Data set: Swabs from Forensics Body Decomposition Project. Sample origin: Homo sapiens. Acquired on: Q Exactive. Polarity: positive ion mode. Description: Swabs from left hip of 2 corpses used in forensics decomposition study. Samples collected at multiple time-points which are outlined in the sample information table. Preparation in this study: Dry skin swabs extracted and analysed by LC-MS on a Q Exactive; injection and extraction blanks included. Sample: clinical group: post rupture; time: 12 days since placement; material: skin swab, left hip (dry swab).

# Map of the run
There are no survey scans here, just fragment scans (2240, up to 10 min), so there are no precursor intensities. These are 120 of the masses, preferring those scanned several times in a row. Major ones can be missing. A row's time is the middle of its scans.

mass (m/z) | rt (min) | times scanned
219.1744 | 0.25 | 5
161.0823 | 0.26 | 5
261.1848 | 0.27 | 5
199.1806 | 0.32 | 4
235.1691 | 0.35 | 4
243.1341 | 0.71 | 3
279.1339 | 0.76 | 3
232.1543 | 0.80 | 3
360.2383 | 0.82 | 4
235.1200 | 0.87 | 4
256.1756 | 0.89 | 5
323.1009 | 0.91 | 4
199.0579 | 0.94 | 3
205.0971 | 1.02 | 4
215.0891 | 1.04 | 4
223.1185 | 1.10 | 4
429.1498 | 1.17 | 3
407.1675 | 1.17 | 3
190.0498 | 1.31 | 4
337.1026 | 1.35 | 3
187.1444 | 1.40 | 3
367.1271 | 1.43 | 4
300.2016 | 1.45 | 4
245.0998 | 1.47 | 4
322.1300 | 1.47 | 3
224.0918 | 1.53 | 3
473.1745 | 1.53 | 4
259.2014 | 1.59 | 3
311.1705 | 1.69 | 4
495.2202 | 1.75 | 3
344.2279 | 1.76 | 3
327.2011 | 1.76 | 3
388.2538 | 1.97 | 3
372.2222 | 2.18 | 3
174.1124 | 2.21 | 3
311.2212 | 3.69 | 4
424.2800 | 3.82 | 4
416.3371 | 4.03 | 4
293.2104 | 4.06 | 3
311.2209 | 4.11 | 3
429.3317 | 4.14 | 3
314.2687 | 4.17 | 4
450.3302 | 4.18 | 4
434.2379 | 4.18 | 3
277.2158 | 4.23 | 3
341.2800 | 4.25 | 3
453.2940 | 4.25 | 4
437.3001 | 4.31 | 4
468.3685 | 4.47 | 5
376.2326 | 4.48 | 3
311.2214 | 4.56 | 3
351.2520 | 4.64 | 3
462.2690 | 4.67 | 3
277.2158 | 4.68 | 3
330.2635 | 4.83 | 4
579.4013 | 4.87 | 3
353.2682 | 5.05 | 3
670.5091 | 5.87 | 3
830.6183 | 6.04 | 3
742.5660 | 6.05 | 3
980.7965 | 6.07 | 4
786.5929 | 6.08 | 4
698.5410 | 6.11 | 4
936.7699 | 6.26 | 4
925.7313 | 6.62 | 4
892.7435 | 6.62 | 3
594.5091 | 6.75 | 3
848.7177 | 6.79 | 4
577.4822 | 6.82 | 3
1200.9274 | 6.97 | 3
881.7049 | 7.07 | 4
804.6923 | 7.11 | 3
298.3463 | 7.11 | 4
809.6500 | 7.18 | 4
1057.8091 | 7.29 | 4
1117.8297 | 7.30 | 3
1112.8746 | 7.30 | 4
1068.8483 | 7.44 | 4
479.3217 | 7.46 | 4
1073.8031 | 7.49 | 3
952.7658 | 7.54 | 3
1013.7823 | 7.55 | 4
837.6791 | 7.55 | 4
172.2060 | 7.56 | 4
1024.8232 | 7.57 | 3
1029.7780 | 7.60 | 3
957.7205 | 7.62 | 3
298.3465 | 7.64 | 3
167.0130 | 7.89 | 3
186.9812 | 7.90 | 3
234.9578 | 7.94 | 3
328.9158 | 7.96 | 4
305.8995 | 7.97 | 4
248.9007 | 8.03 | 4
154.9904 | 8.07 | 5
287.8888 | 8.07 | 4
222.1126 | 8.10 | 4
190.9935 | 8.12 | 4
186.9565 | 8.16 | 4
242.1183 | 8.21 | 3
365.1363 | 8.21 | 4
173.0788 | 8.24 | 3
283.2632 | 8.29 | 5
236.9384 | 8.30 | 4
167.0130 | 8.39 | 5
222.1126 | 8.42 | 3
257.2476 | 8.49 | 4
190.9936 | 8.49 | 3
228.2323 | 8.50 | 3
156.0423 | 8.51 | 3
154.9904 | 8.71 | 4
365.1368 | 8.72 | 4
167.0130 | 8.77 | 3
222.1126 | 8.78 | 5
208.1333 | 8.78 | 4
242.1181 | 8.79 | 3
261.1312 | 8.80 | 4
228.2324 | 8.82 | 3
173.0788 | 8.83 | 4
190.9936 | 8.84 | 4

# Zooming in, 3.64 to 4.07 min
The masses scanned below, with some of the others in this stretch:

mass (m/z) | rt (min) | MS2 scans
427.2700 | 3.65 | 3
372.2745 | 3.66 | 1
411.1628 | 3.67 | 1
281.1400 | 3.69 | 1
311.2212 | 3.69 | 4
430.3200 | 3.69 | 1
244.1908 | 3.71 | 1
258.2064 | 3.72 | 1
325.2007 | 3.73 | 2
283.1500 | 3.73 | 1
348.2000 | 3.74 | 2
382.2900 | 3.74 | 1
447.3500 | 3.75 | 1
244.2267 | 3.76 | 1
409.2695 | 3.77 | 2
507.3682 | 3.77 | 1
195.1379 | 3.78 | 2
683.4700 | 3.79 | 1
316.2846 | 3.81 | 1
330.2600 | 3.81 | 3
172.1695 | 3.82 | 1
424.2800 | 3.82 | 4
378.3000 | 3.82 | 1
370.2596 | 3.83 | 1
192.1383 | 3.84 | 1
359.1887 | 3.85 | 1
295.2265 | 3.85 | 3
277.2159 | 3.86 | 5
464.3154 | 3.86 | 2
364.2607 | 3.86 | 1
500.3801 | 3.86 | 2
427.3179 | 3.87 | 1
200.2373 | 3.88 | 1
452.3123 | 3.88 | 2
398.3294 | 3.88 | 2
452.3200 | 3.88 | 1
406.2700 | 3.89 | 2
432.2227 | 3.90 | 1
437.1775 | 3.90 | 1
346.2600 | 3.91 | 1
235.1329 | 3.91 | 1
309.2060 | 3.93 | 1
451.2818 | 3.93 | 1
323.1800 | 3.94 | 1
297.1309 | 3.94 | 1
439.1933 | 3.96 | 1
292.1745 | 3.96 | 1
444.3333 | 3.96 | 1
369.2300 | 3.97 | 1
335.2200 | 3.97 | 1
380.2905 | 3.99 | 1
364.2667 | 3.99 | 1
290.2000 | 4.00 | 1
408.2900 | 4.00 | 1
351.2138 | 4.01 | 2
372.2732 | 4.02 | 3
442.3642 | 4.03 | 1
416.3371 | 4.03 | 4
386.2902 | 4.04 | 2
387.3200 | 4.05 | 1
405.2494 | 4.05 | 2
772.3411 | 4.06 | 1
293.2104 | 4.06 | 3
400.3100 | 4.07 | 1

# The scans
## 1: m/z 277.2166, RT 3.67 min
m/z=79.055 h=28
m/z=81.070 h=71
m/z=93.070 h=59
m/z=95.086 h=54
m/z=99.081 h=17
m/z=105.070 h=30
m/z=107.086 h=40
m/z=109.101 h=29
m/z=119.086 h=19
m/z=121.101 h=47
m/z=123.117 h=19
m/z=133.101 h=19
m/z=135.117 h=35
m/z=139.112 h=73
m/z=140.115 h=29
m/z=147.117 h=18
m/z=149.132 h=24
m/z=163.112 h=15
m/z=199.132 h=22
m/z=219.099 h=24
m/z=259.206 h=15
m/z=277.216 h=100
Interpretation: Level 4: C18H29O2+.
Peak formulas, by exact mass: 277.216 = C18H29O2+ (precursor); 259.206 = C18H27O+; 163.112 = C11H15O+; 149.132 = C11H17+; 147.117 = C11H15+; 139.112 = C9H15O+; 135.117 = C10H15+; 123.117 = C9H15+; 121.101 = C9H13+; 119.086 = C9H11+; 109.101 = C8H13+; 107.086 = C8H11+; 105.070 = C8H9+; 99.081 = C6H11O+; 95.086 = C7H11+; 93.070 = C7H9+; 81.070 = C6H9+; 79.055 = C6H7+

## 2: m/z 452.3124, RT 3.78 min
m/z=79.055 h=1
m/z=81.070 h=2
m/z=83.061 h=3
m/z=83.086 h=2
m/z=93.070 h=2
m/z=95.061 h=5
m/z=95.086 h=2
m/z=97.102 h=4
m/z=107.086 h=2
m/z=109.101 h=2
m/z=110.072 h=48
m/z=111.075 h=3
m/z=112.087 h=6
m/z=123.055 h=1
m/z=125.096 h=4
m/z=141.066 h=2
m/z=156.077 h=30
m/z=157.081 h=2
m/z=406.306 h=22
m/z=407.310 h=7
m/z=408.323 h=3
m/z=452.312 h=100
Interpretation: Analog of FA 18:2 amide of histidine; mass difference +34.0055, +H2O2. Formula C24H41N3O5, [M+H]+. The link is tentative.
Peak formulas, by exact mass: 452.312 = C24H42N3O5+ (precursor); 406.306 = C23H40N3O3+; 156.077 = C6H10N3O2+; 112.087 = C5H10N3+; 110.072 = C5H8N3+; 95.086 = C7H11+; 95.061 = C5H7N2+; 83.061 = C4H7N2+; 81.070 = C6H9+

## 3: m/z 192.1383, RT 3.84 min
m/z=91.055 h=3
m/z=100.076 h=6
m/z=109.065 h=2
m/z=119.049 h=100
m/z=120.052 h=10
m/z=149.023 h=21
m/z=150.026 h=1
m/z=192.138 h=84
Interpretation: Composition C12H18NO+; not identified further. Estimated probability 0.99.
Peak formulas, by exact mass: 192.138 = C12H18NO+ (precursor); 119.049 = C8H7O+; 100.076 = C5H10NO+

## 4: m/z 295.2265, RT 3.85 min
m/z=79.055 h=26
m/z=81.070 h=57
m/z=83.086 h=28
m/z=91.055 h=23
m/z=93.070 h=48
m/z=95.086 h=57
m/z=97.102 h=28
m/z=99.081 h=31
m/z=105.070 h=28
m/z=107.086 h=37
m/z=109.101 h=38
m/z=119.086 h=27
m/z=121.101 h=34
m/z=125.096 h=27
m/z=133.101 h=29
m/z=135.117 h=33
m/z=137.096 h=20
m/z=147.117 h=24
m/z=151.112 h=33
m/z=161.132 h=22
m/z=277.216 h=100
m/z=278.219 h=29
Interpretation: C18H30O3, [M+H]+: FA 18:3;O or an isomer (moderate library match). Compound class: fatty acid.
Peak formulas, by exact mass: 277.216 = C18H29O2+; 161.132 = C12H17+; 151.112 = C10H15O+; 147.117 = C11H15+; 137.096 = C9H13O+; 135.117 = C10H15+; 125.096 = C8H13O+; 121.101 = C9H13+; 119.086 = C9H11+; 109.101 = C8H13+; 107.086 = C8H11+; 105.070 = C8H9+; 99.081 = C6H11O+; 97.102 = C7H13+; 95.086 = C7H11+; 93.070 = C7H9+; 91.055 = C7H7+; 83.086 = C6H11+; 81.070 = C6H9+; 79.055 = C6H7+

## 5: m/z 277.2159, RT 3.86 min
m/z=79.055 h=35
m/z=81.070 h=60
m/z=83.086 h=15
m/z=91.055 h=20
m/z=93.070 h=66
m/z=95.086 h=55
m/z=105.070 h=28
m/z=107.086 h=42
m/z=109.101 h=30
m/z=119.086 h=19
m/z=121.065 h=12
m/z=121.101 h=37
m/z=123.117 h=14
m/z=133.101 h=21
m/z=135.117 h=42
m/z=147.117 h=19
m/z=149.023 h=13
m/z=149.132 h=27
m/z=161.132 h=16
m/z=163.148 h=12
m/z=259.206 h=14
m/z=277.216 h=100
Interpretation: The ion is best explained as C18H29O2+.
Peak formulas, by exact mass: 277.216 = C18H29O2+ (precursor); 259.206 = C18H27O+; 163.148 = C12H19+; 161.132 = C12H17+; 149.132 = C11H17+; 147.117 = C11H15+; 135.117 = C10H15+; 123.117 = C9H15+; 121.101 = C9H13+; 121.065 = C8H9O+; 119.086 = C9H11+; 109.101 = C8H13+; 107.086 = C8H11+; 105.070 = C8H9+; 95.086 = C7H11+; 93.070 = C7H9+; 91.055 = C7H7+; 83.086 = C6H11+; 81.070 = C6H9+; 79.055 = C6H7+

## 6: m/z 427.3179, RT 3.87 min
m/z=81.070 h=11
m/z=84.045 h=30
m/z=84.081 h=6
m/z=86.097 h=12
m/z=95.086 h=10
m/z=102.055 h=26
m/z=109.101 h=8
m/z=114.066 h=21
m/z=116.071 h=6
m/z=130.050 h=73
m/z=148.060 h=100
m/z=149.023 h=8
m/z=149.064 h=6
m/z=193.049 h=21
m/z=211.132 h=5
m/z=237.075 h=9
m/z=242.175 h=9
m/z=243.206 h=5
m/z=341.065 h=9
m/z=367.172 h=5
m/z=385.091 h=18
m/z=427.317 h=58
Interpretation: Small ions: 130.050 C5H8NO3+, 116.071 C5H10NO2+, 109.101 C8H13+, 102.055 C4H8NO2+, 95.086 C7H11+, 86.097 C5H12N+, 84.081 C5H10N+, 84.045 C4H6NO+, 81.070 C6H9+.

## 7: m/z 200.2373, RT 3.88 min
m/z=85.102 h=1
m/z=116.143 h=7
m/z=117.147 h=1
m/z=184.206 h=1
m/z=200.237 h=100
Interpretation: Composition C13H30N+; not identified further. Estimated probability 1.00.
Peak formulas, by exact mass: 200.237 = C13H30N+ (precursor); 184.206 = C12H26N+; 116.143 = C7H18N+; 85.102 = C6H13+

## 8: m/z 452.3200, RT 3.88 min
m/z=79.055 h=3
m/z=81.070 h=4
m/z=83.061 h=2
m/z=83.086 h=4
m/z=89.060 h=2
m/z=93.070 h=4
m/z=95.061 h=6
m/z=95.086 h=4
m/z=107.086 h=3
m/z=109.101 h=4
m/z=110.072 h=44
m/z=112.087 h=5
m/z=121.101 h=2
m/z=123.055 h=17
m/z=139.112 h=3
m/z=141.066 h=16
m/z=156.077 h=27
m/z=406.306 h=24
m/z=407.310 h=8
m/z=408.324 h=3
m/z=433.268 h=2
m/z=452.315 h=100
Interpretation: Small ions: 156.077 C6H10N3O2+, 141.066 C6H9N2O2+, 121.101 C9H13+, 109.101 C8H13+, 107.086 C8H11+, 95.086 C7H11+, 95.061 C5H7N2+, 93.070 C7H9+, 89.060 C4H9O2+, 83.086 C6H11+, 83.061 C4H7N2+, 81.070 C6H9+, 79.055 C6H7+.

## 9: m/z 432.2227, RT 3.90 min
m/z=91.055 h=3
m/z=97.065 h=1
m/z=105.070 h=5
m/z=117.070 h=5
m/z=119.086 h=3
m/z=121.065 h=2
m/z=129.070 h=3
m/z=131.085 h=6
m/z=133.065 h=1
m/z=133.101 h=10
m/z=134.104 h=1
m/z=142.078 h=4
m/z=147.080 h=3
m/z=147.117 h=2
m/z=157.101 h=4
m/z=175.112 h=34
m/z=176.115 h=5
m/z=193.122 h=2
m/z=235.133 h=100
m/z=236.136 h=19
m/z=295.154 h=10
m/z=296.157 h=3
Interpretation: C20H34NO9+; most likely C20H30O9 as [M+NH4]+. No structure assigned. Estimated probability 0.99. Class: Carboxylic acids and derivatives.
Peak formulas, by exact mass: 295.154 = C16H23O5+; 235.133 = C14H19O3+; 175.112 = C12H15O+; 157.101 = C12H13+; 131.085 = C10H11+; 117.070 = C9H9+; 105.070 = C8H9+

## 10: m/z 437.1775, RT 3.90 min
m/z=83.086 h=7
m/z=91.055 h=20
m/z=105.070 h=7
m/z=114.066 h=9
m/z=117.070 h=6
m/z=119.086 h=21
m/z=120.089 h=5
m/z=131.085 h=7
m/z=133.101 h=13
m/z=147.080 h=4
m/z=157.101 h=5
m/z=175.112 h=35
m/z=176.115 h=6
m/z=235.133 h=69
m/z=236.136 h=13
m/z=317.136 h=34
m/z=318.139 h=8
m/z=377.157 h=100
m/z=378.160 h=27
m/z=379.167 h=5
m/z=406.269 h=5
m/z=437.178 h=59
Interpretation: Comes out with scan 9, and the two masses fit one molecule, C20H30O9, as [M+NH4]+ there and [M+Na]+ here. The ion is then C20H30NaO9+.
Structure candidates for C20H30O9 [M+Na]+, most likely first: C=C(CCOC(C)=O)CC1CC(OC(C)=O)C(OC(C)=O)C(CCOC(C)=O)O1 (0.11); CC(=O)OC(C)CC(CC(CC1CC2CC(CC(=O)O2)O1)OC(C)=O)OC(C)=O (in silico) (0.09); CC(=O)OC(C)CC(CC(CC1CC(OC(C)=O)C=CO1)OC(C)=O)OC(C)=O (in silico) (0.05); C=CC(CC(COC(C)=O)OC(C)=O)OC(C=C)CC(COC(C)=O)OC(C)=O (0.04); none of these (0.71)
Peak formulas, by exact mass: 437.178 = C20H30NaO9+ (precursor); 377.157 = C18H26NaO7+; 317.136 = C16H22NaO5+; 235.133 = C14H19O3+; 175.112 = C12H15O+; 157.101 = C12H13+; 131.085 = C10H11+; 119.086 = C9H11+; 117.070 = C9H9+; 105.070 = C8H9+; 91.055 = C7H7+; 83.086 = C6H11+

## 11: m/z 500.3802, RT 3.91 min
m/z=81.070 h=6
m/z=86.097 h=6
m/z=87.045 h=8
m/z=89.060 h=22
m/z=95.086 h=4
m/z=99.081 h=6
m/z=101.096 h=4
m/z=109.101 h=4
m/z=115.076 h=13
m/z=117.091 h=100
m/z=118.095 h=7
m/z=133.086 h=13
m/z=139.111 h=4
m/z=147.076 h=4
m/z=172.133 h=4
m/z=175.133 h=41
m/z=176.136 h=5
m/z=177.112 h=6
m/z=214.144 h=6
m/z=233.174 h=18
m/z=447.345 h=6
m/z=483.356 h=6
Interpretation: [M+NH4]+ of C24H50O9; probably PPG (8), CC(O)COC(C)COC(C)COC(C)COC(C)COC(C)COC(C)COC(C)CO or a near isomer. Estimated probability 0.76.
Structure candidates for C24H50O9 [M+NH4]+, most likely first: PPG (8), CC(O)COC(C)COC(C)COC(C)COC(C)COC(C)COC(C)COC(C)CO (0.44); CC(O)COC(C)COC(C)COC(C)COCC(C)OCC(C)OCC(C)OCC(C)O (0.11); OCCCOCCCOCCCOCCCOCCCOCCCOCCCOCCCO (0.07); none of these (0.38)
Peak formulas, by exact mass: 483.356 = C24H51O9+; 233.174 = C12H25O4+; 214.144 = C11H20NO3+; 177.112 = C8H17O4+; 175.133 = C9H19O3+; 172.133 = C9H18NO2+; 139.111 = C9H15O+; 117.091 = C6H13O2+; 115.076 = C6H11O2+; 109.101 = C8H13+; 101.096 = C6H13O+; 99.081 = C6H11O+; 95.086 = C7H11+; 89.060 = C4H9O2+; 87.045 = C4H7O2+; 81.070 = C6H9+

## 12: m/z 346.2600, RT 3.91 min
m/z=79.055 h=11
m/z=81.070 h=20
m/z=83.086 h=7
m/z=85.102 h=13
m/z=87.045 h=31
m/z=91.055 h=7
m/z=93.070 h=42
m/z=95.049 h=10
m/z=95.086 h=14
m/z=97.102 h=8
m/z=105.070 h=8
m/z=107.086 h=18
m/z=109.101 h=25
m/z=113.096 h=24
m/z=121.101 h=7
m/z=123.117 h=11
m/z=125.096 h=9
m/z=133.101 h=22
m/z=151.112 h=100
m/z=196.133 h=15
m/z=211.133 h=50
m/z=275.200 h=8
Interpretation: Tentative composition C18H36NO5+. A better scan would help confirm this. Estimated probability 0.77.
Peak formulas, by exact mass: 275.200 = C18H27O2+; 151.112 = C10H15O+; 125.096 = C8H13O+; 123.117 = C9H15+; 121.101 = C9H13+; 113.096 = C7H13O+; 109.101 = C8H13+; 107.086 = C8H11+; 105.070 = C8H9+; 97.102 = C7H13+; 95.086 = C7H11+; 95.049 = C6H7O+; 93.070 = C7H9+; 91.055 = C7H7+; 87.045 = C4H7O2+; 85.102 = C6H13+; 83.086 = C6H11+; 81.070 = C6H9+; 79.055 = C6H7+

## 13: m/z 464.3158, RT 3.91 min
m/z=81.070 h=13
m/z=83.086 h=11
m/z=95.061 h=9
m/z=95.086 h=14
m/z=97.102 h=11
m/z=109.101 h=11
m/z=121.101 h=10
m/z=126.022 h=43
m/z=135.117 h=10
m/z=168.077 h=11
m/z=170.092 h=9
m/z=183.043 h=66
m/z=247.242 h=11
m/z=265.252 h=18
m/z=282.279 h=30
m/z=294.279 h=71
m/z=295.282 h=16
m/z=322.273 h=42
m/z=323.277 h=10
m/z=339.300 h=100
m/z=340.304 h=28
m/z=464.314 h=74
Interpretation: Small ions: 170.092 C7H12N3O2+, 168.077 C7H10N3O2+, 135.117 C10H15+, 121.101 C9H13+, 109.101 C8H13+, 97.102 C7H13+, 95.086 C7H11+, 95.061 C5H7N2+, 83.086 C6H11+, 81.070 C6H9+.

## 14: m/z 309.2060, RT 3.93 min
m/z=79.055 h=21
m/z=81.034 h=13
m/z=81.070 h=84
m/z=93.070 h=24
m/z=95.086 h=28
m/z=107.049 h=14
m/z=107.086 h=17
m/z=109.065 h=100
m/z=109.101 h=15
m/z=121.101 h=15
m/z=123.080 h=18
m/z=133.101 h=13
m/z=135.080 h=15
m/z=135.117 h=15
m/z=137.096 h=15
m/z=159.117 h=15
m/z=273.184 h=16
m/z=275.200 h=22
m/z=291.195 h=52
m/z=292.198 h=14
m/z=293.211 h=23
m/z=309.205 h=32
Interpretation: Composition C18H29O4+; not identified further. Estimated probability 1.00.
Peak formulas, by exact mass: 309.205 = C18H29O4+ (precursor); 291.195 = C18H27O3+; 273.184 = C18H25O2+; 159.117 = C12H15+; 137.096 = C9H13O+; 135.117 = C10H15+; 135.080 = C9H11O+; 123.080 = C8H11O+; 121.101 = C9H13+; 109.101 = C8H13+; 109.065 = C7H9O+; 107.086 = C8H11+; 107.049 = C7H7O+; 95.086 = C7H11+; 93.070 = C7H9+; 81.070 = C6H9+; 81.034 = C5H5O+; 79.055 = C6H7+

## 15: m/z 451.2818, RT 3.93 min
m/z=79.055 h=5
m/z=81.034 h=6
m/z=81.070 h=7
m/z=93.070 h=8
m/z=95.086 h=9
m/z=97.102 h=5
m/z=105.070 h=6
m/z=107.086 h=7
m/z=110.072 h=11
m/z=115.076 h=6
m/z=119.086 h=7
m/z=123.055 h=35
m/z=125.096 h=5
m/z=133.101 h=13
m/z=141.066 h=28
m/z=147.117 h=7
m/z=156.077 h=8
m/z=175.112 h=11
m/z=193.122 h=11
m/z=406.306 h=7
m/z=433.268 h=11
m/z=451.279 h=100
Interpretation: Small ions: 156.077 C6H10N3O2+, 147.117 C11H15+, 141.066 C6H9N2O2+, 119.086 C9H11+, 107.086 C8H11+, 105.070 C8H9+, 97.102 C7H13+, 95.086 C7H11+, 93.070 C7H9+, 81.070 C6H9+, 81.034 C5H5O+, 79.055 C6H7+. Tentative formulas, best first: C25H35N6O2+ 0.21; C24H39N2O6+ 0.12.

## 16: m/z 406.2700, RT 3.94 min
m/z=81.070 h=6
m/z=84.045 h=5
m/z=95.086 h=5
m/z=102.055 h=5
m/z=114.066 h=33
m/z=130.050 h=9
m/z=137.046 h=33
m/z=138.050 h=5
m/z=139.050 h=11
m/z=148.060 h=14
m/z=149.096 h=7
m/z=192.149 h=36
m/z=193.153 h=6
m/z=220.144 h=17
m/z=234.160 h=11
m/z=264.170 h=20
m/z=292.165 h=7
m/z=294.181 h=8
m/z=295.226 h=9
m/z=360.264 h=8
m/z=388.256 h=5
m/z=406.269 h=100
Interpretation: Tentative composition C22H36N3O4+. Estimated probability 0.63.
Peak formulas, by exact mass: 406.269 = C22H36N3O4+ (precursor); 360.264 = C21H34N3O2+; 295.226 = C18H31O3+; 294.181 = C15H24N3O3+; 292.165 = C15H22N3O3+; 264.170 = C14H22N3O2+; 234.160 = C13H20N3O+; 220.144 = C12H18N3O+; 192.149 = C11H18N3+; 149.096 = C10H13O+; 148.060 = C5H10NO4+; 130.050 = C5H8NO3+; 114.066 = C4H8N3O+; 102.055 = C4H8NO2+; 95.086 = C7H11+; 84.045 = C4H6NO+; 81.070 = C6H9+

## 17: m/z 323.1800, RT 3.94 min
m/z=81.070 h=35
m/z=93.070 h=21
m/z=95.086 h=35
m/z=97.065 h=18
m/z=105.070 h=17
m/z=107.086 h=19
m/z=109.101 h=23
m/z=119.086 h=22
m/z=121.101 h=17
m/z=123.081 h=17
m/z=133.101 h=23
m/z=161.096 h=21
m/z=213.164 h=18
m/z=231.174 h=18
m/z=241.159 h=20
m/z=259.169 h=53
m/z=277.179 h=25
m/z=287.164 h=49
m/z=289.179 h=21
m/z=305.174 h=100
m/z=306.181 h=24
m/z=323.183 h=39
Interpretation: Small ions: 121.101 C9H13+, 119.086 C9H11+, 109.101 C8H13+, 107.086 C8H11+, 105.070 C8H9+, 97.065 C6H9O+, 95.086 C7H11+, 93.070 C7H9+, 81.070 C6H9+.

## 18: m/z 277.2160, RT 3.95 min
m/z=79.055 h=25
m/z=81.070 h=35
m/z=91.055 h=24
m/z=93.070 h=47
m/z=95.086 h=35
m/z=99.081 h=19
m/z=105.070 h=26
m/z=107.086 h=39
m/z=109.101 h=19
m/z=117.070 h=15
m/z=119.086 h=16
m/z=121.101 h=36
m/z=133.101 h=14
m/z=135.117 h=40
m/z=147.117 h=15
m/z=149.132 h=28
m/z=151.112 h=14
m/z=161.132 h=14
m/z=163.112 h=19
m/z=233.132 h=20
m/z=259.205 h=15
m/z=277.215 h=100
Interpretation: The ion is best explained as C18H29O2+.
Peak formulas, by exact mass: 277.215 = C18H29O2+ (precursor); 259.205 = C18H27O+; 163.112 = C11H15O+; 161.132 = C12H17+; 151.112 = C10H15O+; 149.132 = C11H17+; 147.117 = C11H15+; 135.117 = C10H15+; 121.101 = C9H13+; 119.086 = C9H11+; 117.070 = C9H9+; 109.101 = C8H13+; 107.086 = C8H11+; 105.070 = C8H9+; 99.081 = C6H11O+; 95.086 = C7H11+; 93.070 = C7H9+; 91.055 = C7H7+; 81.070 = C6H9+; 79.055 = C6H7+

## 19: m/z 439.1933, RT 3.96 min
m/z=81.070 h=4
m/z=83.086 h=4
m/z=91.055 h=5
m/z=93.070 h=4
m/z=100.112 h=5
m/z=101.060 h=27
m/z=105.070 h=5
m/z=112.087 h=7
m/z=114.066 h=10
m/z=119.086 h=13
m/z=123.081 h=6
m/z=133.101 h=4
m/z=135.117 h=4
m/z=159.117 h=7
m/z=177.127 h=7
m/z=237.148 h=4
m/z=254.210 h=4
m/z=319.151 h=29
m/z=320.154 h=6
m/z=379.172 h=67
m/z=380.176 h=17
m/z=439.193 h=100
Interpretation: C20H32NaO9+; most likely C20H32O9 as [M+Na]+. No structure assigned. Estimated probability 0.95. Class: Carboxylic acids and derivatives.
Peak formulas, by exact mass: 439.193 = C20H32NaO9+ (precursor); 379.172 = C18H28NaO7+; 319.151 = C16H24NaO5+; 177.127 = C12H17O+; 159.117 = C12H15+; 135.117 = C10H15+; 123.081 = C8H11O+; 119.086 = C9H11+; 105.070 = C8H9+; 101.060 = C5H9O2+; 93.070 = C7H9+; 91.055 = C7H7+; 83.086 = C6H11+; 81.070 = C6H9+

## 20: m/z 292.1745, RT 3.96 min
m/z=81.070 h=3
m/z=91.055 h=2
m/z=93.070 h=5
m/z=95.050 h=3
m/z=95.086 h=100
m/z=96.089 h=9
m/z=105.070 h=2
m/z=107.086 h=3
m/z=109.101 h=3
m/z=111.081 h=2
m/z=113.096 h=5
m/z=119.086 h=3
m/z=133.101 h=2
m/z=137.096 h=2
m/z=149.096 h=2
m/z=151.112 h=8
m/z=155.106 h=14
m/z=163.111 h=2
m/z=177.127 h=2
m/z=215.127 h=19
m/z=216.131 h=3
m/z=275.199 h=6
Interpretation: C13H26NO6+; most likely C13H22O6 as [M+NH4]+. No structure assigned. Estimated probability 0.95.
Peak formulas, by exact mass: 215.127 = C11H19O4+; 155.106 = C9H15O2+; 151.112 = C10H15O+; 113.096 = C7H13O+; 95.086 = C7H11+; 93.070 = C7H9+

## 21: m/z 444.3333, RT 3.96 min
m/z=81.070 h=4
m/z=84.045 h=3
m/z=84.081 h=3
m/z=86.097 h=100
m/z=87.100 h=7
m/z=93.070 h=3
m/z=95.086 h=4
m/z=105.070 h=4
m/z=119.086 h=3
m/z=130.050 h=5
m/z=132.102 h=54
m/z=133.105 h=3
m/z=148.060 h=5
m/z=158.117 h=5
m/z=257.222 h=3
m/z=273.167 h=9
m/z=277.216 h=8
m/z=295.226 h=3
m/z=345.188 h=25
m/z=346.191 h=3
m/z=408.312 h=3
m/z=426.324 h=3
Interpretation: C24H46NO6+; most likely C24H45NO6 as [M+H]+. No structure assigned. Estimated probability 0.84. Class: Carboxylic acids and derivatives.
Peak formulas, by exact mass: 158.117 = C8H16NO2+; 148.060 = C5H10NO4+; 132.102 = C6H14NO2+; 130.050 = C5H8NO3+; 86.097 = C5H12N+

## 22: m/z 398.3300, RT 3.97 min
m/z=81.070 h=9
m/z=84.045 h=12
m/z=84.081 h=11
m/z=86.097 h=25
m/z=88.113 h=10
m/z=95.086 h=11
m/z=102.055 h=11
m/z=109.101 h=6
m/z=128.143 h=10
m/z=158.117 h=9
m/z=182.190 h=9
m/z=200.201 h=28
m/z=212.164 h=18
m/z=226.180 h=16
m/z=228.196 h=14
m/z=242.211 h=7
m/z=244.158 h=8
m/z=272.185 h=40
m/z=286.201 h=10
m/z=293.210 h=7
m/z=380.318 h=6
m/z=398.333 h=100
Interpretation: Small ions: 128.143 C8H18N+, 109.101 C8H13+, 102.055 C4H8NO2+, 95.086 C7H11+, 88.113 C5H14N+, 86.097 C5H12N+, 84.081 C5H10N+, 84.045 C4H6NO+, 81.070 C6H9+.

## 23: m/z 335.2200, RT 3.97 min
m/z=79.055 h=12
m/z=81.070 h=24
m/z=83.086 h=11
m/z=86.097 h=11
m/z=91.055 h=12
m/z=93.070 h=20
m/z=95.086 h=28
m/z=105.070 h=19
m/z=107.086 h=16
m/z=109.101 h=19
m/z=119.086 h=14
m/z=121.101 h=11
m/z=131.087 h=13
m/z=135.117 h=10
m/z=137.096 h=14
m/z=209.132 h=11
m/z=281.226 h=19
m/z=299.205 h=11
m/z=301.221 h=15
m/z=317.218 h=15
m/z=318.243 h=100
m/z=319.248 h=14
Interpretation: Small ions: 135.117 C10H15+, 121.101 C9H13+, 119.086 C9H11+, 109.101 C8H13+, 107.086 C8H11+, 105.070 C8H9+, 95.086 C7H11+, 93.070 C7H9+, 91.055 C7H7+, 86.097 C5H12N+, 83.086 C6H11+, 81.070 C6H9+, 79.055 C6H7+.

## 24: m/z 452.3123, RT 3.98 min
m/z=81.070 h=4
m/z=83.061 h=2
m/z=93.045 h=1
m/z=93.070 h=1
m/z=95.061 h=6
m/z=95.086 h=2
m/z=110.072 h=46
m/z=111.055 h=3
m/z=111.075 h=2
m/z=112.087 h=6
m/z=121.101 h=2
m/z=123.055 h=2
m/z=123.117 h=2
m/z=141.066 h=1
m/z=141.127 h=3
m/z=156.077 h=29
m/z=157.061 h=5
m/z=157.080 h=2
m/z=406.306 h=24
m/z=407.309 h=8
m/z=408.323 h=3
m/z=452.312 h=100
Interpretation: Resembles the [M+H]+ spectrum of FA 18:2 amide of histidine (m/z 418.3064); the precursor differs by +H2O2. So [M+H]+ of C24H41N3O5. The link is tentative.
Peak formulas, by exact mass: 452.312 = C24H42N3O5+ (precursor); 406.306 = C23H40N3O3+; 156.077 = C6H10N3O2+; 112.087 = C5H10N3+; 110.072 = C5H8N3+; 95.086 = C7H11+; 95.061 = C5H7N2+; 93.045 = C5H5N2+; 83.061 = C4H7N2+; 81.070 = C6H9+

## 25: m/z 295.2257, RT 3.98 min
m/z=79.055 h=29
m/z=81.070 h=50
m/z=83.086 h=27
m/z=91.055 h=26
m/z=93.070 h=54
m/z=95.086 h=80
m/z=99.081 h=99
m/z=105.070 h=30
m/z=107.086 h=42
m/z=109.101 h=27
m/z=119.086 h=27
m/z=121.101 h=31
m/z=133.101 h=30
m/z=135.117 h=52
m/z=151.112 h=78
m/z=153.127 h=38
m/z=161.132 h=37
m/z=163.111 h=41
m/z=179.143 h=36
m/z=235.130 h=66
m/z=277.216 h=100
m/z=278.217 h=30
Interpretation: Composition C18H31O3+; not identified further. Estimated probability 1.00.
Peak formulas, by exact mass: 277.216 = C18H29O2+; 179.143 = C12H19O+; 163.111 = C11H15O+; 161.132 = C12H17+; 153.127 = C10H17O+; 151.112 = C10H15O+; 135.117 = C10H15+; 121.101 = C9H13+; 119.086 = C9H11+; 109.101 = C8H13+; 107.086 = C8H11+; 105.070 = C8H9+; 99.081 = C6H11O+; 95.086 = C7H11+; 93.070 = C7H9+; 91.055 = C7H7+; 83.086 = C6H11+; 81.070 = C6H9+; 79.055 = C6H7+

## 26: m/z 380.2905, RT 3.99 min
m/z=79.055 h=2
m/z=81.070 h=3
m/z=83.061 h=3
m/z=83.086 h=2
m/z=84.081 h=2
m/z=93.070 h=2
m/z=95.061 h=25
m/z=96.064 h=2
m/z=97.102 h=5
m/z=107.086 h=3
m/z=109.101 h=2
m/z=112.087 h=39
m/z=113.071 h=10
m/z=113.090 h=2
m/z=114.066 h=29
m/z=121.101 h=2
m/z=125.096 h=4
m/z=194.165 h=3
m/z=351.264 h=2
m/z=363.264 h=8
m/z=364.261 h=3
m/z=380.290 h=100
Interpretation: C21H38N3O3+; most likely C21H37N3O3 as [M+H]+. No structure assigned. Estimated probability 0.82.
Structure candidates for C21H37N3O3 [M+H]+, most likely first: His-C15:0, CCCCCCCCCCCCCCC(=O)NC(Cc1ncc[nH]1)C(=O)O (0.12); 3-(1H-imidazol-5-yl)-2-(pentadecanoylamino)propanoic acid, CCCCCCCCCCCCCCC(=O)NC(Cc1cnc[nH]1)C(=O)O (in silico) (0.06); none of these (0.82)
Peak formulas, by exact mass: 380.290 = C21H38N3O3+ (precursor); 364.261 = C20H34N3O3+; 363.264 = C21H35N2O3+; 351.264 = C20H35N2O3+; 194.165 = C11H20N3+; 125.096 = C8H13O+; 121.101 = C9H13+; 114.066 = C4H8N3O+; 113.071 = C5H9N2O+; 112.087 = C5H10N3+; 109.101 = C8H13+; 107.086 = C8H11+; 97.102 = C7H13+; 95.061 = C5H7N2+; 93.070 = C7H9+; 84.081 = C5H10N+; 83.086 = C6H11+; 83.061 = C4H7N2+; 81.070 = C6H9+; 79.055 = C6H7+

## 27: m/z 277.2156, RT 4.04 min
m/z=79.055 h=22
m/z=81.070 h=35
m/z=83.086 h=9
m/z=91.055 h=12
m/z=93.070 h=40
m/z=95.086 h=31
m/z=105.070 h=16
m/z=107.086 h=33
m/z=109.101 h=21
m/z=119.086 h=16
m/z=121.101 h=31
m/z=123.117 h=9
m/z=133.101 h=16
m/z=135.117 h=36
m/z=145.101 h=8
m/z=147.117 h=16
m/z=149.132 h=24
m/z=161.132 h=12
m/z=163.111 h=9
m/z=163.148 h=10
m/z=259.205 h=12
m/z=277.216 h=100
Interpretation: Composition C18H29O2+; not identified further. Estimated probability 1.00.
Peak formulas, by exact mass: 277.216 = C18H29O2+ (precursor); 259.205 = C18H27O+; 163.148 = C12H19+; 163.111 = C11H15O+; 161.132 = C12H17+; 149.132 = C11H17+; 147.117 = C11H15+; 145.101 = C11H13+; 135.117 = C10H15+; 123.117 = C9H15+; 121.101 = C9H13+; 119.086 = C9H11+; 109.101 = C8H13+; 107.086 = C8H11+; 105.070 = C8H9+; 95.086 = C7H11+; 93.070 = C7H9+; 91.055 = C7H7+; 83.086 = C6H11+; 81.070 = C6H9+; 79.055 = C6H7+

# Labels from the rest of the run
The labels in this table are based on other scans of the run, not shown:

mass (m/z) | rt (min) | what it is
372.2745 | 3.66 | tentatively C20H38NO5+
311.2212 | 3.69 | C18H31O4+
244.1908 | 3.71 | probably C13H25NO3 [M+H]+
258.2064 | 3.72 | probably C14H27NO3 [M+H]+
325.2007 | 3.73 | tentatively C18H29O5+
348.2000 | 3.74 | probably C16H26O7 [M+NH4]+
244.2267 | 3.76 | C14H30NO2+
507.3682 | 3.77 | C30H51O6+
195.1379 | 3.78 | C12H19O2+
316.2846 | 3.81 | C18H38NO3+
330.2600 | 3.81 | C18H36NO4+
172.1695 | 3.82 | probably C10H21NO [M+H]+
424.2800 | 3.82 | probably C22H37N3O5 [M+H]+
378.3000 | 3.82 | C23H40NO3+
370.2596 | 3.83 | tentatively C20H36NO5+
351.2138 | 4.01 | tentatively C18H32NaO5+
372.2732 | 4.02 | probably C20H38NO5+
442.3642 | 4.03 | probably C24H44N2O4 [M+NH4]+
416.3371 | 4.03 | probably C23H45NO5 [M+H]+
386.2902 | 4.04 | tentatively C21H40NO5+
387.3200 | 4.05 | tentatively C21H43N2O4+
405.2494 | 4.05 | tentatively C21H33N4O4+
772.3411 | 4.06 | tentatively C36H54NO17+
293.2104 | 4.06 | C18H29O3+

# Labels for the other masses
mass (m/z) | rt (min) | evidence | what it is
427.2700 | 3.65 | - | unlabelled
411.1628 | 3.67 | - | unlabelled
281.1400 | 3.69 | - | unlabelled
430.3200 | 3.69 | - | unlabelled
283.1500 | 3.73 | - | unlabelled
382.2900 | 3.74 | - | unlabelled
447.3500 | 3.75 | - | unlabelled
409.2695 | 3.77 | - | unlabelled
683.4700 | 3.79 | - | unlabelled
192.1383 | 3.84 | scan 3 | C12H18NO+
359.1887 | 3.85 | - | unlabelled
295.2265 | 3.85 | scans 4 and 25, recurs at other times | tentatively FA 18:3;O or an isomer, C18H30O3 [M+H]+ (perhaps background, or a peak's tail)
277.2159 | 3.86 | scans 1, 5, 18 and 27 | C18H29O2+
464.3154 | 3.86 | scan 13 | unlabelled
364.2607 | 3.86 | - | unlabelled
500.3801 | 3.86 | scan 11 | likely PPG (8) or an isomer, C24H50O9 [M+NH4]+, usually a lab contaminant
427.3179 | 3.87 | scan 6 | unlabelled
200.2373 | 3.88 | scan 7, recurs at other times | C13H30N+ (perhaps background, or a peak's tail)
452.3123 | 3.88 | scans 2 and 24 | probably C24H41N3O5 [M+H]+
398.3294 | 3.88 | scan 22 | unlabelled
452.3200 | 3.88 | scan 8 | unlabelled
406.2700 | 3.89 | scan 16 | tentatively C22H36N3O4+
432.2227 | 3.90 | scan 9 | probably C20H30O9 [M+NH4]+
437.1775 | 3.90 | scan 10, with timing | probably [M+Na]+ of the molecule that gives 432.2227 (C20H30O9)
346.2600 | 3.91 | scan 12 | tentatively C18H36NO5+
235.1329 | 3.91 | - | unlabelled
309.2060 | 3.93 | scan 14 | C18H29O4+
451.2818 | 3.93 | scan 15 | unlabelled
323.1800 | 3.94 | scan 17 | unlabelled
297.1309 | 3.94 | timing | probably [M+Na]+ of the molecule that gives 292.1745 (C13H22O6)
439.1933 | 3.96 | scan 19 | probably C20H32O9 [M+Na]+
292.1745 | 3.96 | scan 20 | probably C13H22O6 [M+NH4]+
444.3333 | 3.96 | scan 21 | probably C24H45NO6 [M+H]+
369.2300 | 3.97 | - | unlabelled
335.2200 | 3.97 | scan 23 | unlabelled
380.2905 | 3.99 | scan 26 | probably C21H37N3O3 [M+H]+
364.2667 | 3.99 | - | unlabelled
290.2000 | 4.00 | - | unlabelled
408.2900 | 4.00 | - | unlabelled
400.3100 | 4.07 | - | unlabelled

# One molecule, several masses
- At 3.90 min, 2 masses probably come from one molecule, C20H30O9: 432.2227 [M+NH4]+ and 437.1775 [M+Na]+.
- At 3.96 min, 2 masses probably come from one molecule, C13H22O6: 292.1745 [M+NH4]+ and 297.1309 [M+Na]+.